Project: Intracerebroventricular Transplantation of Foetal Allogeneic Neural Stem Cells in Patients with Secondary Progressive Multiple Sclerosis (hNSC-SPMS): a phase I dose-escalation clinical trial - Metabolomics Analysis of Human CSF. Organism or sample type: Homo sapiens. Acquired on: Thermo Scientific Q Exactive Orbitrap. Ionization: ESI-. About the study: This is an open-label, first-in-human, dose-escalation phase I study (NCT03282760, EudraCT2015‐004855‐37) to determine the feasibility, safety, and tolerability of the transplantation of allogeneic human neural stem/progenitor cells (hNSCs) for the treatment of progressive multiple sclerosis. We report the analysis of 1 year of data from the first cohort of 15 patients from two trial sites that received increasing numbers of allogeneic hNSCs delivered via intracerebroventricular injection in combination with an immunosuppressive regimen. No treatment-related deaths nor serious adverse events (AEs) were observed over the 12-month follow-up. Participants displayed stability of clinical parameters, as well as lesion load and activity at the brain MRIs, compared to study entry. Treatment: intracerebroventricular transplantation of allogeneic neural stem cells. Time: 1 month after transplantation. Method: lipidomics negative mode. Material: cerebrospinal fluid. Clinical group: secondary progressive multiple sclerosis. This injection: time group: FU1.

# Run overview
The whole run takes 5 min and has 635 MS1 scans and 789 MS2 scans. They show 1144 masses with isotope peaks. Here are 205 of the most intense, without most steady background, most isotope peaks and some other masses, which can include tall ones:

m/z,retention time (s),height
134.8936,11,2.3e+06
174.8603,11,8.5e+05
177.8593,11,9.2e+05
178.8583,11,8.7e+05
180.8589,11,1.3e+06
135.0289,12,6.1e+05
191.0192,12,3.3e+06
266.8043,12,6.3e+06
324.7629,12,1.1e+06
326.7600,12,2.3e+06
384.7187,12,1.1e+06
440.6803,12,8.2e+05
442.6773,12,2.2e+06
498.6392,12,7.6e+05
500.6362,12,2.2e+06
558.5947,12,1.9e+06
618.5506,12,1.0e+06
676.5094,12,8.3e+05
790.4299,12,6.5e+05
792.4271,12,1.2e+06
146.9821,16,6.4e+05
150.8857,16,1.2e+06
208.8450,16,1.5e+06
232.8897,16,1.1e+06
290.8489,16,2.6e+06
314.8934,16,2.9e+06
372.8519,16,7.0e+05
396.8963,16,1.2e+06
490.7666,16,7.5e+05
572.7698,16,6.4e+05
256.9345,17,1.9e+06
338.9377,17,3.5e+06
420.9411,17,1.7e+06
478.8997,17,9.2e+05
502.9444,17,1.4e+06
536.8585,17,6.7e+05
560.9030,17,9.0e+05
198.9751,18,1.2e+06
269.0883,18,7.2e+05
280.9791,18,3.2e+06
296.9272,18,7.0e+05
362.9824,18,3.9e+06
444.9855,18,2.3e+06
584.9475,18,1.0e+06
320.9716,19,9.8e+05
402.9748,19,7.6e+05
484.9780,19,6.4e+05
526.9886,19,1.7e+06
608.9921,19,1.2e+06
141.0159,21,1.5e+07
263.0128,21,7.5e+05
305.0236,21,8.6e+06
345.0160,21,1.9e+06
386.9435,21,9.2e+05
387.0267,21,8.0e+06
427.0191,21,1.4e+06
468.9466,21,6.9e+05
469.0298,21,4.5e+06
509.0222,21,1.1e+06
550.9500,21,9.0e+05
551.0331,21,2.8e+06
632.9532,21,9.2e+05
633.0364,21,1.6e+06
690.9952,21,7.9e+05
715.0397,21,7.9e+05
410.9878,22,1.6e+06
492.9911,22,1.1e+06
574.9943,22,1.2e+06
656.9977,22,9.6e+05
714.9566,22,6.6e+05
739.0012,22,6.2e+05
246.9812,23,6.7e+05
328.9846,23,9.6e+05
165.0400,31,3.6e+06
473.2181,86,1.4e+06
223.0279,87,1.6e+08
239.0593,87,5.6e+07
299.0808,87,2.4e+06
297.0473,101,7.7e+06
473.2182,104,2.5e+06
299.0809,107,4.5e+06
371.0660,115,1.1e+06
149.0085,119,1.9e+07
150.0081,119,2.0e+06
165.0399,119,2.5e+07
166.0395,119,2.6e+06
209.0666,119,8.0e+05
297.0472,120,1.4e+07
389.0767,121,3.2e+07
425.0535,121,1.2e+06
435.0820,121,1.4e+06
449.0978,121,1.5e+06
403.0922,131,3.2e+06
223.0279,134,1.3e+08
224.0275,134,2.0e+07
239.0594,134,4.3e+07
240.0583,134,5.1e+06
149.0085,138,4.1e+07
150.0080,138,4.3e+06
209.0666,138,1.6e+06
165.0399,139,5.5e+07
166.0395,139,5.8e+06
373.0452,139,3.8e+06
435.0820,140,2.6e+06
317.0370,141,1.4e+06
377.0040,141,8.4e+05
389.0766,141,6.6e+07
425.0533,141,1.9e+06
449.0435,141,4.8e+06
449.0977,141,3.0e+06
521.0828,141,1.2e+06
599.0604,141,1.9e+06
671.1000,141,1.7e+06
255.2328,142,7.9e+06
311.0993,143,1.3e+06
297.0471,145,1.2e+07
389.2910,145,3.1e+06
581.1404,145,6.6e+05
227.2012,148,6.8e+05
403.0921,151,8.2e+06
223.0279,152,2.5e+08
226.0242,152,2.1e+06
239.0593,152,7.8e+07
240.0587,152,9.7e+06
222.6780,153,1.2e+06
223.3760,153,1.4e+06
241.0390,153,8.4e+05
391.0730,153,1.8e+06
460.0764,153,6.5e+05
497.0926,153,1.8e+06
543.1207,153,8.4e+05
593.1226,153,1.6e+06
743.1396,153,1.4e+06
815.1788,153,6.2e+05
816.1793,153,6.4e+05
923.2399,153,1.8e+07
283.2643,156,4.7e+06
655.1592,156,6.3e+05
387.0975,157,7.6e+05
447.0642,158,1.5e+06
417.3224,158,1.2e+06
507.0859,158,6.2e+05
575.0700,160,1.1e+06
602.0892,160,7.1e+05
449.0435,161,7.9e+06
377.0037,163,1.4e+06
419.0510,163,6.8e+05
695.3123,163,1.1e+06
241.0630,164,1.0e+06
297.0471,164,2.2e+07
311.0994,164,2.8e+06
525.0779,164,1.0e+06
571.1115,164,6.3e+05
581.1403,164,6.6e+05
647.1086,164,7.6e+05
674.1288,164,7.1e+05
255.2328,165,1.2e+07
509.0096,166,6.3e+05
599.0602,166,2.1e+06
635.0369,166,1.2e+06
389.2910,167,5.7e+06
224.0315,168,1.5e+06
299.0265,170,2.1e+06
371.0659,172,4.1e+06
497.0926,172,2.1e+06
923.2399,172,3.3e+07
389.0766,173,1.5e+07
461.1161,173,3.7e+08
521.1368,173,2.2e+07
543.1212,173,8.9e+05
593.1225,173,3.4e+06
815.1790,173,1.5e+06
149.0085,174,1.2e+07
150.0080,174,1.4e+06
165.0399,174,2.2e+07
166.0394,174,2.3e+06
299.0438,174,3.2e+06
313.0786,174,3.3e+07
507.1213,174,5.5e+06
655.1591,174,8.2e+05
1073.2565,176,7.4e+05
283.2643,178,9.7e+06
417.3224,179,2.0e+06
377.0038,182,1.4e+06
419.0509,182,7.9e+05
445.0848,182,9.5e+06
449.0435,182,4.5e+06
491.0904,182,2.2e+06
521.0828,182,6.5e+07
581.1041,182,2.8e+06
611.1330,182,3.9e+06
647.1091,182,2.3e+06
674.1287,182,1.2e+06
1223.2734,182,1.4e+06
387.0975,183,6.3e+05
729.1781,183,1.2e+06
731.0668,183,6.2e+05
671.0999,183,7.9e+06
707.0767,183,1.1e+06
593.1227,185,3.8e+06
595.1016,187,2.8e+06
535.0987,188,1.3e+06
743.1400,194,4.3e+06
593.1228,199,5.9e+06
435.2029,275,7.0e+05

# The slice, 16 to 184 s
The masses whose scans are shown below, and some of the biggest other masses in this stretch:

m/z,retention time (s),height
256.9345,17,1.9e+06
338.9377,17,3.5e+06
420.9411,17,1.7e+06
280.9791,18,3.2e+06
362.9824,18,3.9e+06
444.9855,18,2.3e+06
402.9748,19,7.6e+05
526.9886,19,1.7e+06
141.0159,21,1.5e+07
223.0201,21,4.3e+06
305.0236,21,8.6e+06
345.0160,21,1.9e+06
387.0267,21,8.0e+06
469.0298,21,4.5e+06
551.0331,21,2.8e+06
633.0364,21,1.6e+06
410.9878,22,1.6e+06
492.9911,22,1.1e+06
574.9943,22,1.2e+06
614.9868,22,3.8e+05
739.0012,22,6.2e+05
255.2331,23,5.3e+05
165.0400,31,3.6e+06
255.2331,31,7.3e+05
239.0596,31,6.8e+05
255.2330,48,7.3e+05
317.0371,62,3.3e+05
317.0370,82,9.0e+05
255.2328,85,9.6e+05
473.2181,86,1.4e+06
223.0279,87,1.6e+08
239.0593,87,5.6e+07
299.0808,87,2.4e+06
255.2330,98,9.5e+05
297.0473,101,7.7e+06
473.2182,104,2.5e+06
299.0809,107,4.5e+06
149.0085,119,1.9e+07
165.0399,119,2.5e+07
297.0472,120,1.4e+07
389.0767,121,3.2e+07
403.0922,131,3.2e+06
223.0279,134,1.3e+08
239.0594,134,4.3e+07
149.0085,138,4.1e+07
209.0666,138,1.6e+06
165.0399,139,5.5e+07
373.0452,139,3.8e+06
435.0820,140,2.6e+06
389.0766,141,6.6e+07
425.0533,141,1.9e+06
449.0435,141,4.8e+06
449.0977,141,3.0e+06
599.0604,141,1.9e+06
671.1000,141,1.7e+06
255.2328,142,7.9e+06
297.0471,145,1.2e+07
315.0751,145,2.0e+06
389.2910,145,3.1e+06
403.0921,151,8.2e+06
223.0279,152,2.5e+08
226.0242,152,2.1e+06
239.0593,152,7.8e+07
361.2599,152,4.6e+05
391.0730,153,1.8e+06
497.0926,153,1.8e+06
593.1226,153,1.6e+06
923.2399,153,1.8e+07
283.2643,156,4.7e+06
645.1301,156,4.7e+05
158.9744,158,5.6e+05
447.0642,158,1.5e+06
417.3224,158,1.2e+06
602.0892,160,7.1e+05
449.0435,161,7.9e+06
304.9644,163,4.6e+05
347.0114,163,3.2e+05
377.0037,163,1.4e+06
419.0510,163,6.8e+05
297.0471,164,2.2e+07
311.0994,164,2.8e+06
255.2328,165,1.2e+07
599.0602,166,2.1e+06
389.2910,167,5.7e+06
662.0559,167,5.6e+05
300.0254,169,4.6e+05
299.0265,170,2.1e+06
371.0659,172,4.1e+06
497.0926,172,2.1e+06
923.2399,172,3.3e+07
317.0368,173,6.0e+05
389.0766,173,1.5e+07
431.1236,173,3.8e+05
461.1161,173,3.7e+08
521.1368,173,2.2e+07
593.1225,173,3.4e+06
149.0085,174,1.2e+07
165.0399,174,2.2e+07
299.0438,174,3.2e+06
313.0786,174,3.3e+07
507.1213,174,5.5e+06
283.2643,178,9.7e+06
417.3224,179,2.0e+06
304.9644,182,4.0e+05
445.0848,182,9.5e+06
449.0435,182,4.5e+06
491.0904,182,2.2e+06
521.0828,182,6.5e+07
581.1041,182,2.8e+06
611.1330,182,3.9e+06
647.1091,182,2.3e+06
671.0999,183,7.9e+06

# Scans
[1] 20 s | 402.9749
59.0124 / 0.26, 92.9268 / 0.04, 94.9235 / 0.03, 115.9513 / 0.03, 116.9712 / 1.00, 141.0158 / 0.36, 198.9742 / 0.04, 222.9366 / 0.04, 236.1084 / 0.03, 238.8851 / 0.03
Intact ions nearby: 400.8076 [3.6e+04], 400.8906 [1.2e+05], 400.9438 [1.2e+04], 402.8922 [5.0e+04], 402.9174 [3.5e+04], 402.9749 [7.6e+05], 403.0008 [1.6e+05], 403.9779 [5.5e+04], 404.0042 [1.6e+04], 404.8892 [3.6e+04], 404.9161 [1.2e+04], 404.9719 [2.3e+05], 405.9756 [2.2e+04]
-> Likely inorganic or metal-containing ion. Estimated probability 0.80.

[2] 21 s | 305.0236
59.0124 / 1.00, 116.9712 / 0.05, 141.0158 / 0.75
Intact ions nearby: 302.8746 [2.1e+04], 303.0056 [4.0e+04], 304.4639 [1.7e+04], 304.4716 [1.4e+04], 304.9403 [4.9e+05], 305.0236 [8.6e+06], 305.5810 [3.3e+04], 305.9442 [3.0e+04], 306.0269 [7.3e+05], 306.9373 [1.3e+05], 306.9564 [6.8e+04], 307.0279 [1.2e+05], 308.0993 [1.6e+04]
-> Probably not a sample metabolite as such: salt cluster ion, C8H12O8Na3-. This scan alone may not settle the call. Estimated probability 0.95.

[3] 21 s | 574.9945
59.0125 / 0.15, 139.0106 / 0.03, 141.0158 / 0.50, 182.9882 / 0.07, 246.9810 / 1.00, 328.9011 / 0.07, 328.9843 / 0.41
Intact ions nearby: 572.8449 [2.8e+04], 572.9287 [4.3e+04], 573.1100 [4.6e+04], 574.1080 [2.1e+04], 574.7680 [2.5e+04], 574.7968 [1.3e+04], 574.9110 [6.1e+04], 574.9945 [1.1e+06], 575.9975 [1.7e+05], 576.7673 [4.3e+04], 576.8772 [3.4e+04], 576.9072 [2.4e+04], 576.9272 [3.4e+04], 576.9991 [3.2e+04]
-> Likely inorganic or metal-containing ion. Estimated probability 0.80.

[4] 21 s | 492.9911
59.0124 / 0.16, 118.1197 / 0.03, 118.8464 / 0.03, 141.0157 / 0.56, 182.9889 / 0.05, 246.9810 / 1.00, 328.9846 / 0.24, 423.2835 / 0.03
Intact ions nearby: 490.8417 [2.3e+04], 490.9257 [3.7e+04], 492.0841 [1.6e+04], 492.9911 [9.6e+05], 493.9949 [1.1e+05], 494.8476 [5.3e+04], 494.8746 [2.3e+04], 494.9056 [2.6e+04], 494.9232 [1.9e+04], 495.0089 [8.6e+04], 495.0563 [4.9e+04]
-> Likely inorganic or metal-containing ion. Estimated probability 0.80.

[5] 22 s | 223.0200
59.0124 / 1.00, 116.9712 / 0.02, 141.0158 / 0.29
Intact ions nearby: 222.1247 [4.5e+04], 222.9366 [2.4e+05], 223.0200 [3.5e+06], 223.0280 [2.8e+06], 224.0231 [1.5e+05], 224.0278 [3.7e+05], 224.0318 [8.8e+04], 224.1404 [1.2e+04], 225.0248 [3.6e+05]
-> Probably not a sample metabolite as such: salt cluster ion, C6H9O6Na2-. Estimated probability 0.97.

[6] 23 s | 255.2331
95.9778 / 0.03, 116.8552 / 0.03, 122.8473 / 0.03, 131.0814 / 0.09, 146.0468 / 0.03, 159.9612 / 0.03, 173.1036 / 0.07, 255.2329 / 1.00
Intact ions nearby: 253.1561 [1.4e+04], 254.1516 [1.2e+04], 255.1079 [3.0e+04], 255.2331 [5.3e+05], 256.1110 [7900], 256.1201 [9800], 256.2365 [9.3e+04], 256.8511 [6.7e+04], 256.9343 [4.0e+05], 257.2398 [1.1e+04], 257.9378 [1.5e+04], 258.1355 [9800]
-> Best ion formula, uncertain: C16H31O2-.

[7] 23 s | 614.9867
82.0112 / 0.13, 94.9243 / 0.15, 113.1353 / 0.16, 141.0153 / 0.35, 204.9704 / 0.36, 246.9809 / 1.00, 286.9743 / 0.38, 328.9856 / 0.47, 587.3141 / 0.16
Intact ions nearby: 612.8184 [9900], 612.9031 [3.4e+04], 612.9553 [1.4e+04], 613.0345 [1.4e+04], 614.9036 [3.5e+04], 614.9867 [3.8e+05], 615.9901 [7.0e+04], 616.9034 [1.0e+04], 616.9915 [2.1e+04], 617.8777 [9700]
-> Likely inorganic or metal-containing ion. Estimated probability 0.80.

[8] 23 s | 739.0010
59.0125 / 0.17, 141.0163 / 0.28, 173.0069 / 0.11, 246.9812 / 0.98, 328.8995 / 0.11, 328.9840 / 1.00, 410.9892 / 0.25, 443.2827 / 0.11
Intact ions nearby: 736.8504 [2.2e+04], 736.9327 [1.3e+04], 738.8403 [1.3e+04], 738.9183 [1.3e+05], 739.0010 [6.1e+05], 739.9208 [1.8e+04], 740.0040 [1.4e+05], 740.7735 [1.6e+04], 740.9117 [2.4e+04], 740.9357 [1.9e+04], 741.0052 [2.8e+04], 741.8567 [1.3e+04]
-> Probably not a sample metabolite as such: salt cluster ion, C14H23N2O21Na8-. This scan alone may not settle the call. Estimated probability 0.79.

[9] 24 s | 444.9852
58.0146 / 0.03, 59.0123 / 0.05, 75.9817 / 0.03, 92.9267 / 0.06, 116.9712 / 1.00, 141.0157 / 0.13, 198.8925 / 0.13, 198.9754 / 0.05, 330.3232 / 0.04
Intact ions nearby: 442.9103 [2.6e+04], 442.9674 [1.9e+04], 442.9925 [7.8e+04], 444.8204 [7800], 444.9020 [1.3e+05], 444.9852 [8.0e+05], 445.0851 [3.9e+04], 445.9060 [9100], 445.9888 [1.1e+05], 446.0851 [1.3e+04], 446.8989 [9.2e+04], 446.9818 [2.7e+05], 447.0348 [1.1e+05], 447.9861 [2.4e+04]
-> Likely inorganic or metal-containing ion. This scan alone may not settle the call. Estimated probability 0.78.

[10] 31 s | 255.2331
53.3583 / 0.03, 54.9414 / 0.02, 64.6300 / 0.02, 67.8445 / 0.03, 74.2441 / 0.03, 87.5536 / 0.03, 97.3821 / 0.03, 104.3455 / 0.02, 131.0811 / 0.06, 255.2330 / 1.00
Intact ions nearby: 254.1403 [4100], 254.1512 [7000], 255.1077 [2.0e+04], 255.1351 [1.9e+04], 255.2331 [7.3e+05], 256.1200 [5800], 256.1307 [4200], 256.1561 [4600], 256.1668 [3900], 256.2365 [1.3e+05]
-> Best ion formula, uncertain: C16H31O2-. This scan alone may not settle the call.

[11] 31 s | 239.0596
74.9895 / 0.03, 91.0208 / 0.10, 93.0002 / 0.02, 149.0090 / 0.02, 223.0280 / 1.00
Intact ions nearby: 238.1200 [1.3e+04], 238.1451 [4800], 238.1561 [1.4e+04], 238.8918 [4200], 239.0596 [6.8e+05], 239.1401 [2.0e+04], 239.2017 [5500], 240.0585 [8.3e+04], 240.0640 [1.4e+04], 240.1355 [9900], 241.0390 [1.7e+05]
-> Tentative formulas, best first: C8H15O6S-, score 0.32.

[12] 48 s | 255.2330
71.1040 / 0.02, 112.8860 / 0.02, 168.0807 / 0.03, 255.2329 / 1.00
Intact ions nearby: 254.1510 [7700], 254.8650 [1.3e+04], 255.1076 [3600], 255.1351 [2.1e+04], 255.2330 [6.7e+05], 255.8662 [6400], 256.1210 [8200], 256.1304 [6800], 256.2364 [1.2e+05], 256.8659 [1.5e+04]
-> Best ion formula, uncertain: C16H31O2-.

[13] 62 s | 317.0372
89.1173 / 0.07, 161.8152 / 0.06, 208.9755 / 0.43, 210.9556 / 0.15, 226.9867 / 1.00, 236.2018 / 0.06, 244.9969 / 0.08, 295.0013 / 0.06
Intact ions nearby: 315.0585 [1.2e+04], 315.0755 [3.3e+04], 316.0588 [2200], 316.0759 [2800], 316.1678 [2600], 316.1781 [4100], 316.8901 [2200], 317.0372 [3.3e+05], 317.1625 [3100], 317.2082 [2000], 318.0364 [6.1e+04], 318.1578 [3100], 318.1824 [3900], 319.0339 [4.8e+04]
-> Likely inorganic or metal-containing ion. Estimated probability 0.80.

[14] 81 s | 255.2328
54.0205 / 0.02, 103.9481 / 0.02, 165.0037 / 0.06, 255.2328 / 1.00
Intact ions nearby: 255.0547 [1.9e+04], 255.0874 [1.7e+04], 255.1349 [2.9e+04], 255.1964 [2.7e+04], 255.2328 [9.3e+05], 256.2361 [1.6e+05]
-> Best ion formula, uncertain: C16H31O2-.

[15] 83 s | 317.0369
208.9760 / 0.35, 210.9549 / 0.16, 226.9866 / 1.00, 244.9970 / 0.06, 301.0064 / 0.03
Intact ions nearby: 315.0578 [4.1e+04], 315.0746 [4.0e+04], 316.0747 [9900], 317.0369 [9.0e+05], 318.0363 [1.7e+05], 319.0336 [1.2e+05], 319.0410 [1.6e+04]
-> Likely inorganic or metal-containing ion. Estimated probability 0.80.

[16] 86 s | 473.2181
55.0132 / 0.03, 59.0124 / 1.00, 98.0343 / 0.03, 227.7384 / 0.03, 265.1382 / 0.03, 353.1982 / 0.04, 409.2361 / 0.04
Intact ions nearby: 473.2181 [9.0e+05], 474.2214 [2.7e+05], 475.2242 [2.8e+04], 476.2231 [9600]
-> Best ion formula, uncertain: C26H33O8-.

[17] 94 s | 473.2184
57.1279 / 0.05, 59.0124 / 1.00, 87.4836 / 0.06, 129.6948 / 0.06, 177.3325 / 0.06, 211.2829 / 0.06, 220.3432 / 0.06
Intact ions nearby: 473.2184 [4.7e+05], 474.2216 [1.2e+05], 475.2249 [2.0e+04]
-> Best ion formula, uncertain: C26H33O8-. This scan alone may not settle the call.

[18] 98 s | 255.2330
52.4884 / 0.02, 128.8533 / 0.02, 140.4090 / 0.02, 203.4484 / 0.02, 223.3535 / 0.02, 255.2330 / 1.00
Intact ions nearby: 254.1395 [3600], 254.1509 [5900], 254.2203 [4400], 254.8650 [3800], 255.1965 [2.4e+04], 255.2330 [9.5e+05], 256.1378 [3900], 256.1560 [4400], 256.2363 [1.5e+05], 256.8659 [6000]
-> Best ion formula, uncertain: C16H31O2-. This scan alone may not settle the call.

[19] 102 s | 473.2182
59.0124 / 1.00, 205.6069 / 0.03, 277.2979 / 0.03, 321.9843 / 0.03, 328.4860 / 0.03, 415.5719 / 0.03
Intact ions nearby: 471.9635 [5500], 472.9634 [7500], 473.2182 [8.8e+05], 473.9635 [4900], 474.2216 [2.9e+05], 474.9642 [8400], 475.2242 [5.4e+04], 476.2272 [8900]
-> Best ion formula, uncertain: C26H33O8-. This scan alone may not settle the call.

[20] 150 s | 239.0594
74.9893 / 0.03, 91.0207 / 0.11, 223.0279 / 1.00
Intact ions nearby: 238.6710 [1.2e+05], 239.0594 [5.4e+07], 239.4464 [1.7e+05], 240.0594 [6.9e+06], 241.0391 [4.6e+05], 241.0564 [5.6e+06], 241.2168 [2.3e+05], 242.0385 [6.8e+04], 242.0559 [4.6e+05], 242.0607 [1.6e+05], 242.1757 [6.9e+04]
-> Tentative formulas, best first: C11H12ClN2O2-, score 0.82. If right, neutral C11H13ClN2O2, [M-H]-.

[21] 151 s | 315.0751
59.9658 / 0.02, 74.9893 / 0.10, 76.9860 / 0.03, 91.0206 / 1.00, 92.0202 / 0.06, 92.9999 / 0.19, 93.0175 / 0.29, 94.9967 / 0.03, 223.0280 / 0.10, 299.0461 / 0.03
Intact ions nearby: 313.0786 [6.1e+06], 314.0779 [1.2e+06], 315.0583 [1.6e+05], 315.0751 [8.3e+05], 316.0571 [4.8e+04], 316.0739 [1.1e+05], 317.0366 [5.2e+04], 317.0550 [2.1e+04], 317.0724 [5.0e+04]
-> Tentative formulas, best first: C13H16ClN2O5-, score 0.10.

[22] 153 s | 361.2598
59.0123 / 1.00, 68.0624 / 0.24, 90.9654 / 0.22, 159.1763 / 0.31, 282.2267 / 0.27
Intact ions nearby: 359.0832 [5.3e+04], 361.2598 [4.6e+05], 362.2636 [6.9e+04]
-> Best ion formula, uncertain: C19H37O6-. This scan alone may not settle the call. Much of the strong signal is not assigned to this ion.

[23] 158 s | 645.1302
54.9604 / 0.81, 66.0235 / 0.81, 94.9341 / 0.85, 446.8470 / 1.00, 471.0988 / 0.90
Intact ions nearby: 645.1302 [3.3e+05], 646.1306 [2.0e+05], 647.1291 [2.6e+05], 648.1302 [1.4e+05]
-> Likely inorganic or metal-containing ion. Estimated probability 0.65.

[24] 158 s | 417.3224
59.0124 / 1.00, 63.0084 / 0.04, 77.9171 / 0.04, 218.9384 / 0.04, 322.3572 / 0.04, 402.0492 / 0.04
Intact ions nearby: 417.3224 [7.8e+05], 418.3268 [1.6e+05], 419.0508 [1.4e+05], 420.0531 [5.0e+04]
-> Best ion formula, uncertain: C23H45O6-.

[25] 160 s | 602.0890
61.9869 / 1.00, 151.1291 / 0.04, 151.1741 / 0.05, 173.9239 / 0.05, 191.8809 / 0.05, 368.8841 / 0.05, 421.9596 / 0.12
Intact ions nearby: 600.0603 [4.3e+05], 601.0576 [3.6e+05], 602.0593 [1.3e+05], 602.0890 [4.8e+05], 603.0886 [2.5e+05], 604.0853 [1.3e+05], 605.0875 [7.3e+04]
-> Likely inorganic or metal-containing ion. Estimated probability 0.65.

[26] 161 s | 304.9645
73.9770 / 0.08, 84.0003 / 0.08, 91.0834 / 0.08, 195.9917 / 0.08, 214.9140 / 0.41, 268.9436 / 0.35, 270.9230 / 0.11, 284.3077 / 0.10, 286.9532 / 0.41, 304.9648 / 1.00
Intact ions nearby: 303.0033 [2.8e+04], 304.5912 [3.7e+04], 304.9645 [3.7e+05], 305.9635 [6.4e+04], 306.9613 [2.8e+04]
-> Likely inorganic or metal-containing ion. Estimated probability 0.80.

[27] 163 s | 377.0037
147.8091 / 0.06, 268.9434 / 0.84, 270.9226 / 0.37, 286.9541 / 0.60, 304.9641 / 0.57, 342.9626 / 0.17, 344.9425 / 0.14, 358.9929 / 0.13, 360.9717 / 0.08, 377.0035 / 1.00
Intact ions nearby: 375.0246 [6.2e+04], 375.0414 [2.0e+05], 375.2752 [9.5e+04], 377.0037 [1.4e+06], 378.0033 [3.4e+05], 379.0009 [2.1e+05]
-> Likely inorganic or metal-containing ion. Estimated probability 0.80.

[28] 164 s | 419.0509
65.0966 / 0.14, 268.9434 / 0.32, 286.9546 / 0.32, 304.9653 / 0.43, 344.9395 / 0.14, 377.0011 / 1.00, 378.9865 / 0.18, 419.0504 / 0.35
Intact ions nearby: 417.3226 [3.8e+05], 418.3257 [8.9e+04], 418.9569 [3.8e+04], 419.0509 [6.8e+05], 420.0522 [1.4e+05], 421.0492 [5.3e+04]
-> Likely inorganic or metal-containing ion. Estimated probability 0.80.

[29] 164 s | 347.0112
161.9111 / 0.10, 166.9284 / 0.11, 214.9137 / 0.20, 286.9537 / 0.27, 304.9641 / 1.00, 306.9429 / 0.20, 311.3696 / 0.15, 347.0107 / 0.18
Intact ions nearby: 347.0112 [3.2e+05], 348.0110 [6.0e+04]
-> Likely inorganic or metal-containing ion. Estimated probability 0.80.

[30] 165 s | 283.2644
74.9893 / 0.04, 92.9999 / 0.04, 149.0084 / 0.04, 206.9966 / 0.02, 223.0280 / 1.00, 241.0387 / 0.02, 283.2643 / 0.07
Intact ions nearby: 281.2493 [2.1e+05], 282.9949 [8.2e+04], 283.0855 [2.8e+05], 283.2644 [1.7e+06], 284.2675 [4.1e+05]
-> Best ion formula, uncertain: C18H35O2-. Much of the strong signal is not assigned to this ion.

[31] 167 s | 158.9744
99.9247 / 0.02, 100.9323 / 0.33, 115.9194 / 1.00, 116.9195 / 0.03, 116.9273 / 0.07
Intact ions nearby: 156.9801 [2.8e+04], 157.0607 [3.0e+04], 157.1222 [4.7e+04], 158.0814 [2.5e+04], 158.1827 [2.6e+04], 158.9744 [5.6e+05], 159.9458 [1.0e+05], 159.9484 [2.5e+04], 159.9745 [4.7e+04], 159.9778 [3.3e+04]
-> Likely inorganic or metal-containing ion. Estimated probability 0.80.

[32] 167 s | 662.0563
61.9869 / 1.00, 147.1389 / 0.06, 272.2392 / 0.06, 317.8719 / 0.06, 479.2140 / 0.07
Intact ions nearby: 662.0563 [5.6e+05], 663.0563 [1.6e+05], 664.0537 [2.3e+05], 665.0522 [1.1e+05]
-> Likely inorganic or metal-containing ion. Estimated probability 0.65.

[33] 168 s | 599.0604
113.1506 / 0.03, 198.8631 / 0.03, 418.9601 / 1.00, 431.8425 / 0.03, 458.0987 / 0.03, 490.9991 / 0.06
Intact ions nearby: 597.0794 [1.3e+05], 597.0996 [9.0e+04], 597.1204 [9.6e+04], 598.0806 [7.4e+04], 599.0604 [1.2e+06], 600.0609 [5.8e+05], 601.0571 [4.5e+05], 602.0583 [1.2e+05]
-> Likely inorganic or metal-containing ion. Estimated probability 0.65.

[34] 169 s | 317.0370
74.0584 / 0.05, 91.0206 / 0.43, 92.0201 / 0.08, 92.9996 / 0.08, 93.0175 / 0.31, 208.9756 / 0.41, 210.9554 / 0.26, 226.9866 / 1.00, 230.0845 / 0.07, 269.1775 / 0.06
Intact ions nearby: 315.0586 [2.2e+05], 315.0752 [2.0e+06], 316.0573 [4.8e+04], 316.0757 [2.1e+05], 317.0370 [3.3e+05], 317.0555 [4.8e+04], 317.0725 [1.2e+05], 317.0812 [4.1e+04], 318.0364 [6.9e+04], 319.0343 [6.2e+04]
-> Likely inorganic or metal-containing ion. Estimated probability 0.80.

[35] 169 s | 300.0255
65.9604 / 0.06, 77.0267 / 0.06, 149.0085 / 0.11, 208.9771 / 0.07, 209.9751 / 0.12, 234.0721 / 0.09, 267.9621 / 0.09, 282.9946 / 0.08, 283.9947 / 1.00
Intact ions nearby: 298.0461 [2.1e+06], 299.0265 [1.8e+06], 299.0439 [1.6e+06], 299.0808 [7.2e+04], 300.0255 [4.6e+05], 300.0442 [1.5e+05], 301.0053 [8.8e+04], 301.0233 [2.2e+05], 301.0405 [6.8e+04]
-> Tentative formulas, best first: C16H11ClNOS-, score 0.55. If right, neutral C16H12ClNOS, [M-H]-.

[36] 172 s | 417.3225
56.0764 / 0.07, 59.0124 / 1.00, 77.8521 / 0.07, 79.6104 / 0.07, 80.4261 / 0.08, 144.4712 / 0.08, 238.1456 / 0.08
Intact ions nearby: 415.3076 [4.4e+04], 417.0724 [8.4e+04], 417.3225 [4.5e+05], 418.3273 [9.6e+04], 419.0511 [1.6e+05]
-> Best ion formula, uncertain: C23H45O6-.

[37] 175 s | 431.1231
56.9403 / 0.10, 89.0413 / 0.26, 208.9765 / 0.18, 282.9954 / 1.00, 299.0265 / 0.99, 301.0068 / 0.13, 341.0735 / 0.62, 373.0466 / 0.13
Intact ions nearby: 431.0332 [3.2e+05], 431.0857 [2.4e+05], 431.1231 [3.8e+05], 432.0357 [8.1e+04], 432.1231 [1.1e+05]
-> Likely metal adduct ion. Estimated probability 0.53. The spectrum may be mixed.

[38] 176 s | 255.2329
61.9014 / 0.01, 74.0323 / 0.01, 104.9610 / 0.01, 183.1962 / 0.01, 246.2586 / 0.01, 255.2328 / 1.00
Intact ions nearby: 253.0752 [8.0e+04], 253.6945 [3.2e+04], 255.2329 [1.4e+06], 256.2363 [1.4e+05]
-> Best ion formula, uncertain: C16H31O2-.

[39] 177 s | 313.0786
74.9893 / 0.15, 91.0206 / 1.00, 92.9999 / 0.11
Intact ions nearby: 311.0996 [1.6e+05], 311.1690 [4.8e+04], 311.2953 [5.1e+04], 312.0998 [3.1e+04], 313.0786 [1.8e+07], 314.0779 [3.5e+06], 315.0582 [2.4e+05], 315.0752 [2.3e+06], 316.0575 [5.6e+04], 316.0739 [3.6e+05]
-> Tentative formulas, best first: C14H18ClN2O2S-, score 0.13.

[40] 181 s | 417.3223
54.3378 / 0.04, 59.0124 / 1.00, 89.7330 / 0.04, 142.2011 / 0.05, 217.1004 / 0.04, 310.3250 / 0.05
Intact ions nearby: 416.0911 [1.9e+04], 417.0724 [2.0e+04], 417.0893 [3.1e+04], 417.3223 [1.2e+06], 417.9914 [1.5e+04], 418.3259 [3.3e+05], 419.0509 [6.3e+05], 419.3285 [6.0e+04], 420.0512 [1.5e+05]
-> Best ion formula, uncertain: C23H45O6-. This scan alone may not settle the call.

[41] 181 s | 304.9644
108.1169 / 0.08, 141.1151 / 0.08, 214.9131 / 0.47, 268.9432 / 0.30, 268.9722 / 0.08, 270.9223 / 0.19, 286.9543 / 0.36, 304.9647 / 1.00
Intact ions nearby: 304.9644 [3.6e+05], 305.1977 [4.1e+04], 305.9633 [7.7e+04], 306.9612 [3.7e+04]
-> Likely inorganic or metal-containing ion. Estimated probability 0.80.

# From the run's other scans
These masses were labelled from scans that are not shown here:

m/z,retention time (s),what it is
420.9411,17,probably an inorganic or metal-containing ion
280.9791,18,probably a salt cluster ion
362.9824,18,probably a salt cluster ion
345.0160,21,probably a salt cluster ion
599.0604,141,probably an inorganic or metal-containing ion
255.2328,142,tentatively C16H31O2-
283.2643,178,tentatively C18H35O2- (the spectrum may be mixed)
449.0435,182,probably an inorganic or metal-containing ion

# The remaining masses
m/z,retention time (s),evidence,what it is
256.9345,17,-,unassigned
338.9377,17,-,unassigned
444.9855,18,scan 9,probably an inorganic or metal-containing ion
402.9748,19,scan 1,probably an inorganic or metal-containing ion
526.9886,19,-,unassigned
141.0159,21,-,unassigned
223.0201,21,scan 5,probably a salt cluster ion
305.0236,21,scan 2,probably a salt cluster ion
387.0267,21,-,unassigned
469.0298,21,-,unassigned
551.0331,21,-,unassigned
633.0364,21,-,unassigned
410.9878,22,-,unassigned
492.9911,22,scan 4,probably an inorganic or metal-containing ion
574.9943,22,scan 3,probably an inorganic or metal-containing ion
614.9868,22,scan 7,probably an inorganic or metal-containing ion
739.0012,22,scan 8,probably a salt cluster ion
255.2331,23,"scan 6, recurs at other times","tentatively C16H31O2- (perhaps background, or a peak's tail)"
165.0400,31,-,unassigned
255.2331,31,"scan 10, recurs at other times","tentatively C16H31O2- (perhaps background, or a peak's tail)"
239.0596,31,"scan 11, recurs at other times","unassigned (perhaps background, or a peak's tail)"
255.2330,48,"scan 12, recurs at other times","tentatively C16H31O2- (perhaps background, or a peak's tail)"
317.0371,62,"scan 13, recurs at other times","probably an inorganic or metal-containing ion (perhaps background, or a peak's tail)"
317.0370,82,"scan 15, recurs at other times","probably an inorganic or metal-containing ion (perhaps background, or a peak's tail)"
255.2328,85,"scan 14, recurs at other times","tentatively C16H31O2- (perhaps background, or a peak's tail)"
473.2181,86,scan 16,tentatively C26H33O8-
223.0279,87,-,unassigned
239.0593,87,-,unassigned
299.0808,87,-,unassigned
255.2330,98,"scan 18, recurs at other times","tentatively C16H31O2- (perhaps background, or a peak's tail)"
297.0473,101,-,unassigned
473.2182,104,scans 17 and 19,tentatively C26H33O8-
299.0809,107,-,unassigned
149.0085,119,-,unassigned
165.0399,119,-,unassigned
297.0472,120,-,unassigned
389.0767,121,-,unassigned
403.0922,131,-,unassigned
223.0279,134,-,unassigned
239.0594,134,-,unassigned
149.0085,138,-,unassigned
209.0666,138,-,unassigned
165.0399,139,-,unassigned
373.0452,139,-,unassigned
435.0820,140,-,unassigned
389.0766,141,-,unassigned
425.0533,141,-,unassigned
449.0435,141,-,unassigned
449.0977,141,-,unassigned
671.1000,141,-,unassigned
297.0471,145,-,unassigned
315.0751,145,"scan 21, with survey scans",probably an isotope peak of 313.0786
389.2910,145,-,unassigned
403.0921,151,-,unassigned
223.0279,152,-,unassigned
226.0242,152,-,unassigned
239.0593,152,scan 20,unassigned
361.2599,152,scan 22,tentatively C19H37O6- (the spectrum may be mixed)
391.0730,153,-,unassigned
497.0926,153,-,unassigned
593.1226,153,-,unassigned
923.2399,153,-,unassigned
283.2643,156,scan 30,tentatively C18H35O2- (the spectrum may be mixed)
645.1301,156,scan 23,probably an inorganic or metal-containing ion
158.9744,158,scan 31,probably an inorganic or metal-containing ion
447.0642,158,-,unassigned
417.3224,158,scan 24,tentatively C23H45O6-
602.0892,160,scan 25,probably an inorganic or metal-containing ion
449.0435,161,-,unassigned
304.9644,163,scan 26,probably an inorganic or metal-containing ion
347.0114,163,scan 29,probably an inorganic or metal-containing ion
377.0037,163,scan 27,probably an inorganic or metal-containing ion
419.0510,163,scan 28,probably an inorganic or metal-containing ion
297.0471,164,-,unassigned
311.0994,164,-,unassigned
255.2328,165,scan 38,tentatively C16H31O2-
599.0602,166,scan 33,probably an inorganic or metal-containing ion
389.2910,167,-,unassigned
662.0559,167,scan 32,probably an inorganic or metal-containing ion
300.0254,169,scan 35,unassigned
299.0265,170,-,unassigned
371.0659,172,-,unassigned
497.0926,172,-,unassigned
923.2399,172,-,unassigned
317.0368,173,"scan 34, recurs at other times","probably an inorganic or metal-containing ion (perhaps background, or a peak's tail)"
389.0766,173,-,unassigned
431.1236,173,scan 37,probably a metal adduct ion
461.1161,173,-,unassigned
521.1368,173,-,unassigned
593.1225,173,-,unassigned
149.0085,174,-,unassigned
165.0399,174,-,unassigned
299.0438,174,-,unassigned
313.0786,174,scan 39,unassigned
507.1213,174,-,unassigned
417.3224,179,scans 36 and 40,tentatively C23H45O6-
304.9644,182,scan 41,probably an inorganic or metal-containing ion
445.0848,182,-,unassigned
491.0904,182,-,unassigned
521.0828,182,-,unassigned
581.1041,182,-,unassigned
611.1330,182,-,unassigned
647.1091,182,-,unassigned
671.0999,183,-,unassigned